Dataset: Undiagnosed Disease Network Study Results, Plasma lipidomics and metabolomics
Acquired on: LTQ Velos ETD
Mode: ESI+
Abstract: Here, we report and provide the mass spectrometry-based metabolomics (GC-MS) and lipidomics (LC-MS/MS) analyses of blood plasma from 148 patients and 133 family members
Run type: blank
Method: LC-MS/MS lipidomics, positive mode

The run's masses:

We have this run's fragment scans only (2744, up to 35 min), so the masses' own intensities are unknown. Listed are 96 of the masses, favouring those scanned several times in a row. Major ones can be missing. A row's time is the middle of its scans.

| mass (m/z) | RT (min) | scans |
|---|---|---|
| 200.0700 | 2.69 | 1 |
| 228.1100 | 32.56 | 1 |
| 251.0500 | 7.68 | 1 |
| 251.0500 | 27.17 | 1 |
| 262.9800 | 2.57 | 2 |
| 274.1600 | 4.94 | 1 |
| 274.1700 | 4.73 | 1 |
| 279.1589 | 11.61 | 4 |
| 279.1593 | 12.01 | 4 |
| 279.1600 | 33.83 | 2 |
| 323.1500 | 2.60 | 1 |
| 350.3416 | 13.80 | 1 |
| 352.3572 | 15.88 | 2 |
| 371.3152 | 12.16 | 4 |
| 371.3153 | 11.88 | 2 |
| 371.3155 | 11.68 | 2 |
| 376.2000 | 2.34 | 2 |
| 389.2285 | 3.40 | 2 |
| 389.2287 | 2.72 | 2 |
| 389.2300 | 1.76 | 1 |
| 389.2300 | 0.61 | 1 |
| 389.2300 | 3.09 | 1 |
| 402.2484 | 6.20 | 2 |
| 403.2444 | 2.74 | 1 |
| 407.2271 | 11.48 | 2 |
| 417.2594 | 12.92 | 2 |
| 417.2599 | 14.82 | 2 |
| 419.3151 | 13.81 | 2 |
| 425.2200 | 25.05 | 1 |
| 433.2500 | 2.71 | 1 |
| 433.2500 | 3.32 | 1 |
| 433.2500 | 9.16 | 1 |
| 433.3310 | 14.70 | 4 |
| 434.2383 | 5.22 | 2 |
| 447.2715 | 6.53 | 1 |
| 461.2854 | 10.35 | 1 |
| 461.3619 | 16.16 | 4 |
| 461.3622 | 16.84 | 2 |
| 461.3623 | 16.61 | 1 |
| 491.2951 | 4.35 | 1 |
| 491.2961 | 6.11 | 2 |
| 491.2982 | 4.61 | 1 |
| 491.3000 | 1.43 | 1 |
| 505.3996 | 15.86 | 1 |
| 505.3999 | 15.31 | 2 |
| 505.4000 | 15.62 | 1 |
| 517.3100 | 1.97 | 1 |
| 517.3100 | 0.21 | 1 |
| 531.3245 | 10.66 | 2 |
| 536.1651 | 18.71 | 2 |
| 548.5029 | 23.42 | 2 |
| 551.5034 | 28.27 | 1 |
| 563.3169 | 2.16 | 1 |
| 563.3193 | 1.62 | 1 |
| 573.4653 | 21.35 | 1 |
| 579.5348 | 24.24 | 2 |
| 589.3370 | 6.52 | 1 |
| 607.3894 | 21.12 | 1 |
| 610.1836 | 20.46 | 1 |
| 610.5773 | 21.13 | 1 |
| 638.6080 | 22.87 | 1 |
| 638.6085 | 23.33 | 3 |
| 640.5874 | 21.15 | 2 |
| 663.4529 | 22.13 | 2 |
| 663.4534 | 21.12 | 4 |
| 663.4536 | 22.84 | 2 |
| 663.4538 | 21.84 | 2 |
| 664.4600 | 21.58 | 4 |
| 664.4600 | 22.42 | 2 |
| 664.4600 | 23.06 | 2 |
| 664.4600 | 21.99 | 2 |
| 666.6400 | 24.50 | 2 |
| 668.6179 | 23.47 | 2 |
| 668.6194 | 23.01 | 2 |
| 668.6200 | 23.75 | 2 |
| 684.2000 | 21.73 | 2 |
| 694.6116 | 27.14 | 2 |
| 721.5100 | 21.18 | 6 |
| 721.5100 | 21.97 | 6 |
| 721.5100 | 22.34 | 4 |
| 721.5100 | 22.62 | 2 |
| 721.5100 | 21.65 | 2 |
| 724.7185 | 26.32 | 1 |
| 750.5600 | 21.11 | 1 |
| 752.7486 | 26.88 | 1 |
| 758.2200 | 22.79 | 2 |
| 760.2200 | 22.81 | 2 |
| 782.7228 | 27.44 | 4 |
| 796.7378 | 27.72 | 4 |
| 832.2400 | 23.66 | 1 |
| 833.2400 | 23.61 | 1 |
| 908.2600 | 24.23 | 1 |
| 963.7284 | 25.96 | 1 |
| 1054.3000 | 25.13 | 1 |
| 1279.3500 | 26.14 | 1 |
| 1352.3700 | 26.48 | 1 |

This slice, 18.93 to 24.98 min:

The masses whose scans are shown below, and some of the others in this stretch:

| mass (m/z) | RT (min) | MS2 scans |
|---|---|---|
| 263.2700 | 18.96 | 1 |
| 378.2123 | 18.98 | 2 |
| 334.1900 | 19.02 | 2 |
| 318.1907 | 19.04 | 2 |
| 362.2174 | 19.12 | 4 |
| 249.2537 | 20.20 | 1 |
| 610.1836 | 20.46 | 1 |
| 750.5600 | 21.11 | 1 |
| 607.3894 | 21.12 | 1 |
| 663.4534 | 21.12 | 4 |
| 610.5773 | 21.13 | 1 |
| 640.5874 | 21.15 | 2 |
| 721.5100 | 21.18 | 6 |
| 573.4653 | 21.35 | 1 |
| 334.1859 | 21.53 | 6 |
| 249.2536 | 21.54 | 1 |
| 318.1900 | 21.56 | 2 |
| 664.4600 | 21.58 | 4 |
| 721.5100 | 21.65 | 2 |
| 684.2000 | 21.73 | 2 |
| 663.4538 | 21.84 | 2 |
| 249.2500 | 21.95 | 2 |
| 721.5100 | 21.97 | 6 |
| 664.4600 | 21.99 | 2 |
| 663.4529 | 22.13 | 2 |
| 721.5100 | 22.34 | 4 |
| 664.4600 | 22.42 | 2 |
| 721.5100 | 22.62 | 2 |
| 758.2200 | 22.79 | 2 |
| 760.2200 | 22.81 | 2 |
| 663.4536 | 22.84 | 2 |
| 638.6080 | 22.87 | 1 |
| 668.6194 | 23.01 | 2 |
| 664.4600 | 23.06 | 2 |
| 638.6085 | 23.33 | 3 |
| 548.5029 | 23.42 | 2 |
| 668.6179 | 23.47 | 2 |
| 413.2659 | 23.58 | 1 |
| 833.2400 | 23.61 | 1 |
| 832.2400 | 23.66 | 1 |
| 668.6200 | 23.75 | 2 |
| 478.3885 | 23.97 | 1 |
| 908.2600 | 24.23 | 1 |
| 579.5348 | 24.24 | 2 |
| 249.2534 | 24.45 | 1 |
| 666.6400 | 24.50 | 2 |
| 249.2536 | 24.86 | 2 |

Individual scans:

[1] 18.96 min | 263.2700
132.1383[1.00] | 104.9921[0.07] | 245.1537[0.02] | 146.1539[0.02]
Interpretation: Tentative composition C14H35N2O2+.
Assigned peaks:
- 132.1383 C7H18NO+

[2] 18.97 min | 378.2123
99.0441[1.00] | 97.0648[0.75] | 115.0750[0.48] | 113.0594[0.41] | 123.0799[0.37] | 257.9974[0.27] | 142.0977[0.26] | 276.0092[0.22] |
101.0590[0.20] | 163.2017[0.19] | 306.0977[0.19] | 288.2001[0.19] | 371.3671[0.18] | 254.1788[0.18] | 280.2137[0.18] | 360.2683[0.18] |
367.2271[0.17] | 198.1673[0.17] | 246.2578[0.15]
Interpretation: Tentative composition C17H32NO8+. This spectrum alone may not be enough to confirm it.
Assigned peaks:
- 123.0799 C8H11O+
- 115.0750 C6H11O2+
- 113.0594 C6H9O2+
- 101.0590 C5H9O2+
- 99.0441 C5H7O2+
- 97.0648 C6H9O+

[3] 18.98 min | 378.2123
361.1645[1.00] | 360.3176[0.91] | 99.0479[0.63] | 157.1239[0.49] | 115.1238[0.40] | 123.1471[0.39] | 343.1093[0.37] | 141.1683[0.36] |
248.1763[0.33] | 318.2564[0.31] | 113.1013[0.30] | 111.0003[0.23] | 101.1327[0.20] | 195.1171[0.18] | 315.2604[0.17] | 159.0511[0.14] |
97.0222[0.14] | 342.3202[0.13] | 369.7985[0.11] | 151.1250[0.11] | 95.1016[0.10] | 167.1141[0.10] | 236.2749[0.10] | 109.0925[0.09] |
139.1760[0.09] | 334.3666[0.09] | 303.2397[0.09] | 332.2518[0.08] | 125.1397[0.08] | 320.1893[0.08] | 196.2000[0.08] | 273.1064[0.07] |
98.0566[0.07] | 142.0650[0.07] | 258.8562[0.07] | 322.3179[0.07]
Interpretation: Low-mass fragments fit 142.0650 C10H8N+, 101.1327 C7H17+.

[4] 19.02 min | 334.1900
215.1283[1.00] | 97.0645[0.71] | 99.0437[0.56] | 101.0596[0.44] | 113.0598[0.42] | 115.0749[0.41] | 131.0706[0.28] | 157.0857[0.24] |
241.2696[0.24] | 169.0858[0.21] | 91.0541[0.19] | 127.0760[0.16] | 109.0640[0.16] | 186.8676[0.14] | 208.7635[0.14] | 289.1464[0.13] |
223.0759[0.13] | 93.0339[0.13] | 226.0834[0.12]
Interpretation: Low-mass fragments fit 157.0857 C8H13O3+, 131.0706 C6H11O3+, 115.0749 C6H11O2+, 113.0598 C6H9O2+, 101.0596 C5H9O2+, 99.0437 C5H7O2+, 97.0645 C6H9O+, 93.0339 C6H5O+, 91.0541 C7H7+. Possible markers: 91.0541 (benzyl or tropylium).

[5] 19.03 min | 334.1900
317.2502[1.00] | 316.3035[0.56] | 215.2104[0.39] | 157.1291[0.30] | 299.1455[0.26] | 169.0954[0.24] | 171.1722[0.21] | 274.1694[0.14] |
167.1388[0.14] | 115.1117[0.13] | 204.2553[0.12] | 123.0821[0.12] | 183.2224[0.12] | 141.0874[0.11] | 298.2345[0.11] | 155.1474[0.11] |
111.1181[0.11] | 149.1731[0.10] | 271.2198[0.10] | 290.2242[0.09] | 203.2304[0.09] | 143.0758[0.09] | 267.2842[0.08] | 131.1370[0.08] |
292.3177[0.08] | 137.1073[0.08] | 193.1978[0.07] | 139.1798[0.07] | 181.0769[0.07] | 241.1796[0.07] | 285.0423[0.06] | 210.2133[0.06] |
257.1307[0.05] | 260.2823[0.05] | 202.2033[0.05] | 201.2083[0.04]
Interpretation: Neutral losses: C2H4O2 to 274.1694. Low-mass fragments fit 137.1073 C8H13N2+, 115.1117 C7H15O+.

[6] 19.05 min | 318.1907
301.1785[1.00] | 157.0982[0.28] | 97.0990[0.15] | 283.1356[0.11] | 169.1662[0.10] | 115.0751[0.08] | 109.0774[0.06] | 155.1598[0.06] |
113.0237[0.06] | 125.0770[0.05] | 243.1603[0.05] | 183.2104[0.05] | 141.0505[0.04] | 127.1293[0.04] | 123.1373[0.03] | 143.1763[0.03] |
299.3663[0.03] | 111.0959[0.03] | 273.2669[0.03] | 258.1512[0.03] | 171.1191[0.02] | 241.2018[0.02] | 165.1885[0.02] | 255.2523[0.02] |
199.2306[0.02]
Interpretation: Ion formula C15H28NO6+; adduct and structure open. This scan alone may not settle the call. Some main peaks are unassigned, so the spectrum may be mixed.

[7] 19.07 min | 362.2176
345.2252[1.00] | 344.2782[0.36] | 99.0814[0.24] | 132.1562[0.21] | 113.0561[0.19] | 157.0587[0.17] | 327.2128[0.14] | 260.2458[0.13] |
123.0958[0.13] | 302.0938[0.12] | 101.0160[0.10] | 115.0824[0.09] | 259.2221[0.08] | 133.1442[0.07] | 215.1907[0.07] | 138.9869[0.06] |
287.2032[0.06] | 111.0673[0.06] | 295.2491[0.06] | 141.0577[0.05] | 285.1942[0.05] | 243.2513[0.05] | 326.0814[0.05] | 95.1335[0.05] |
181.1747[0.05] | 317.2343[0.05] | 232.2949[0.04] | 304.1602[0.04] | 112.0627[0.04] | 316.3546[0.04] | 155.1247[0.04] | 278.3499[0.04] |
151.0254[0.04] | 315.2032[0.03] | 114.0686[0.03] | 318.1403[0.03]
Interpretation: Ion formula C17H32NO7+; adduct and structure open. This scan alone may not settle the call. Some main peaks are unassigned, so the spectrum may be mixed.

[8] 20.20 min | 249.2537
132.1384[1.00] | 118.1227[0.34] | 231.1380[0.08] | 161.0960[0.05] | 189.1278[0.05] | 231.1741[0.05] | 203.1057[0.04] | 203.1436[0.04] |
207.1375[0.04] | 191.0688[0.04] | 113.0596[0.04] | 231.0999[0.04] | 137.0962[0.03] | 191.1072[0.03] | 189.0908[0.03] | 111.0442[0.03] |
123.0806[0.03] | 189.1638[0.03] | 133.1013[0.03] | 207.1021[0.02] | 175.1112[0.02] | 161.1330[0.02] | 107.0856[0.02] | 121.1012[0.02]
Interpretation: Low-mass fragments fit 132.1384 C7H18NO+, 118.1227 C6H16NO+.

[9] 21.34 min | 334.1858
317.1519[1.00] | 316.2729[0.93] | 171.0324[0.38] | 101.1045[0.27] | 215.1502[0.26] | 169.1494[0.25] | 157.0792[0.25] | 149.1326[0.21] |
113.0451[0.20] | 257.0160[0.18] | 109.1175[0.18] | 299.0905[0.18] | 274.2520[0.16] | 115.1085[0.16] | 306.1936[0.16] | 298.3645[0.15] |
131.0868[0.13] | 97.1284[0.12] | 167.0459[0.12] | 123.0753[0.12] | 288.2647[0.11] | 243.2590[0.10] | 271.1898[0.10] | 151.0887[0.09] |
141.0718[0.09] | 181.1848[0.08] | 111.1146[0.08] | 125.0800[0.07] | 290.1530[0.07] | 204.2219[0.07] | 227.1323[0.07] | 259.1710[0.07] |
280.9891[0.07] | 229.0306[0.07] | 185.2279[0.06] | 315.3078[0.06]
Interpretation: Unknown.

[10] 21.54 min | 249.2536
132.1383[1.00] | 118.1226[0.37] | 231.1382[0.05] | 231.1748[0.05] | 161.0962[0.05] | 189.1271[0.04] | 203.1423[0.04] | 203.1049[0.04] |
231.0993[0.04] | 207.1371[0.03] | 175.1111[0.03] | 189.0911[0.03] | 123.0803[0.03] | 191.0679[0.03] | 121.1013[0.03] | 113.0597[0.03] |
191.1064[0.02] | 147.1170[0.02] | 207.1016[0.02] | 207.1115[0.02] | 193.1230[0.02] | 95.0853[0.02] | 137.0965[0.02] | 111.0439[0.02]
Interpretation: Low-mass fragments fit 132.1383 C7H18NO+, 118.1226 C6H16NO+.

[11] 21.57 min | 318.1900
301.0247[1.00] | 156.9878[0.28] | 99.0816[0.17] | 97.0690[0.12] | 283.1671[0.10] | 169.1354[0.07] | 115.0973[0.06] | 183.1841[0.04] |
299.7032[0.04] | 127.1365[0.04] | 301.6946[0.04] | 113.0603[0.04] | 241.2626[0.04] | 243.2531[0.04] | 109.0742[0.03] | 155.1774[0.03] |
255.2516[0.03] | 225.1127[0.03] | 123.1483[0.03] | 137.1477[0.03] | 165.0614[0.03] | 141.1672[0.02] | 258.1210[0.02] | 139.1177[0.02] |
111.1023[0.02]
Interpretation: Ion formula C15H28NO6+; adduct and structure open. This scan alone may not settle the call. Some main peaks are unassigned, so the spectrum may be mixed.

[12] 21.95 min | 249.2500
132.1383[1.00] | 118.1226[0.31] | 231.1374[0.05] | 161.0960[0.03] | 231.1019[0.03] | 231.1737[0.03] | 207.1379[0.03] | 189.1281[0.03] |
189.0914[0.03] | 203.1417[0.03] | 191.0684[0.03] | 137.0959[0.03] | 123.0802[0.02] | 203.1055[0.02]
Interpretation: Unknown.

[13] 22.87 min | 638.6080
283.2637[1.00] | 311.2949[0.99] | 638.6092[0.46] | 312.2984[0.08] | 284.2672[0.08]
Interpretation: Tentative composition C40H80NO4+.
Assigned peaks:
- 638.6092 C40H80NO4+ (precursor)
- 311.2949 C20H39O2+
- 283.2637 C18H35O2+

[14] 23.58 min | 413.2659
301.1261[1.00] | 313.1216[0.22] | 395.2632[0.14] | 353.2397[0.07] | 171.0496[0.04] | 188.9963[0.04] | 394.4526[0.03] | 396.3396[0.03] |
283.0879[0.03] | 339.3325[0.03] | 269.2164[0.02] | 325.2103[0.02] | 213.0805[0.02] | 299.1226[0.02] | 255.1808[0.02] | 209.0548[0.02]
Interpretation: Tentative composition C24H38NaO4+. This scan alone may not settle the call. Some main peaks are unassigned, so the spectrum may be mixed.

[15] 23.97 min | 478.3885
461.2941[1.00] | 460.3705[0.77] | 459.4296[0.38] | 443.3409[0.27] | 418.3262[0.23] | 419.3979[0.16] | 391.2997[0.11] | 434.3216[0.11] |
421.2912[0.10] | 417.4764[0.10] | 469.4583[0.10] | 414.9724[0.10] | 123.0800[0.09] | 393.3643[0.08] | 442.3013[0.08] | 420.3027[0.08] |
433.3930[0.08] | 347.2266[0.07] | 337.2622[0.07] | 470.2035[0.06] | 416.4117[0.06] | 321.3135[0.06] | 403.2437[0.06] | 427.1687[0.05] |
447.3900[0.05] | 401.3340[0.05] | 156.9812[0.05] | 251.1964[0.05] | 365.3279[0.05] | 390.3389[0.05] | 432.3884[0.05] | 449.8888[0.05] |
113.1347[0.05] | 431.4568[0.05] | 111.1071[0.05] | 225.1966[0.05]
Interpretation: Tentative composition C29H52NO4+. Some main peaks are unassigned, so the spectrum may be mixed.

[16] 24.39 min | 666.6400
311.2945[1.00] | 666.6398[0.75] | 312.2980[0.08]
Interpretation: Tentative composition C42H84NO4+.
Assigned peaks:
- 666.6398 C42H84NO4+ (precursor)
- 311.2945 C20H39O2+

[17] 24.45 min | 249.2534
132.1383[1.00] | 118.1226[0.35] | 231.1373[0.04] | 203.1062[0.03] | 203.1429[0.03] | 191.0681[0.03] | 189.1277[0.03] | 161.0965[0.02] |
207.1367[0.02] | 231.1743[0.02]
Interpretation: Low-mass fragments fit 132.1383 C7H18NO+, 118.1226 C6H16NO+.

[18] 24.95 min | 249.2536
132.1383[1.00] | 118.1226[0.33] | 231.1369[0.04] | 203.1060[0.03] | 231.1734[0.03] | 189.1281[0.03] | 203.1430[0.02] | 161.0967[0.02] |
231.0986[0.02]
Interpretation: Low-mass fragments fit 132.1383 C7H18NO+, 118.1226 C6H16NO+.

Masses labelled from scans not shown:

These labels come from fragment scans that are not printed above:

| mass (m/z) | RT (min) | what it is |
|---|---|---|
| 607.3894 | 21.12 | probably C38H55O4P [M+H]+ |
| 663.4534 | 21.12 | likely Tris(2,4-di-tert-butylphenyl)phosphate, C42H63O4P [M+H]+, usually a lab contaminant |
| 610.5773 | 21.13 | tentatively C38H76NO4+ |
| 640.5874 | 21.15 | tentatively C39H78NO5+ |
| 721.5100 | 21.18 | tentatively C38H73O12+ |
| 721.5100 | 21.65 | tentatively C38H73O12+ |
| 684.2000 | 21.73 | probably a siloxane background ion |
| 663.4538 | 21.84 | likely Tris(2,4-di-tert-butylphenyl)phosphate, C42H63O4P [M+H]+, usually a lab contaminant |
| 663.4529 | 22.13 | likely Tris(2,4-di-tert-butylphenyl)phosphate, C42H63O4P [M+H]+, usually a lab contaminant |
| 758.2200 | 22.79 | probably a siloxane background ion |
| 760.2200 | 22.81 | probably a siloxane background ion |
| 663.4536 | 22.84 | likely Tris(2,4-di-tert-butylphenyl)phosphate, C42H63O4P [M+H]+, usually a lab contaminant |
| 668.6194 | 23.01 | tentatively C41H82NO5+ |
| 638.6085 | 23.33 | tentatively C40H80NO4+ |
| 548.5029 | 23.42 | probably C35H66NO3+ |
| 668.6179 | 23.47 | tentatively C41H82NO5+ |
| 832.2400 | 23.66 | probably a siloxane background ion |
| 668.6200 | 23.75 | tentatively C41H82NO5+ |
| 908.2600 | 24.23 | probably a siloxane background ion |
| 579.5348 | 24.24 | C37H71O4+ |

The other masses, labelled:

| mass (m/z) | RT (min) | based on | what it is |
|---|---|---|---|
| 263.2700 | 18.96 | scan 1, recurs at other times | tentatively C14H35N2O2+ (perhaps background, or a peak's tail) |
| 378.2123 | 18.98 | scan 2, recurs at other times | tentatively C17H32NO8+ (perhaps background, or a peak's tail) |
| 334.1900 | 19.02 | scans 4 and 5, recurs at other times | no label (perhaps background, or a peak's tail) |
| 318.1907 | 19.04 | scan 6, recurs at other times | probably C15H28NO6+ (the spectrum may be mixed) (perhaps background, or a peak's tail) |
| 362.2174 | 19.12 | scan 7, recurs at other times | probably C17H32NO7+ (the spectrum may be mixed) (perhaps background, or a peak's tail) |
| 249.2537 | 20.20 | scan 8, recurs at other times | no label (perhaps background, or a peak's tail) |
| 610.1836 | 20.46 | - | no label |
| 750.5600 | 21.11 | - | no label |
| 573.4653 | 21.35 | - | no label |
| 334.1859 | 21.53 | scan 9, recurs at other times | no label (perhaps background, or a peak's tail) |
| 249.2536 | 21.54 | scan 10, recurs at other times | no label (perhaps background, or a peak's tail) |
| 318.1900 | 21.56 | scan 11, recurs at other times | probably C15H28NO6+ (the spectrum may be mixed) (perhaps background, or a peak's tail) |
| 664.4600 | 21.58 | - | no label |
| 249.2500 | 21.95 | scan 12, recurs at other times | no label (perhaps background, or a peak's tail) |
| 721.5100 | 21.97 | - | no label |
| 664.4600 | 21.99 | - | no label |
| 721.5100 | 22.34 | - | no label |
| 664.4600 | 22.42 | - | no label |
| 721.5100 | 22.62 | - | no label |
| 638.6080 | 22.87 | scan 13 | tentatively C40H80NO4+ |
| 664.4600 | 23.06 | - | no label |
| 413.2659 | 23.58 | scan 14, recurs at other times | tentatively C24H38NaO4+ (the spectrum may be mixed) (perhaps background, or a peak's tail) |
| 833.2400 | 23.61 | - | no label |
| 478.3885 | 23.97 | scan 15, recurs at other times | tentatively C29H52NO4+ (the spectrum may be mixed) (perhaps background, or a peak's tail) |
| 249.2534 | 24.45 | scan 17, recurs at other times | no label (perhaps background, or a peak's tail) |
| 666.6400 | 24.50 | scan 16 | tentatively C42H84NO4+ |
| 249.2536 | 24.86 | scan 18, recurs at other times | no label (perhaps background, or a peak's tail) |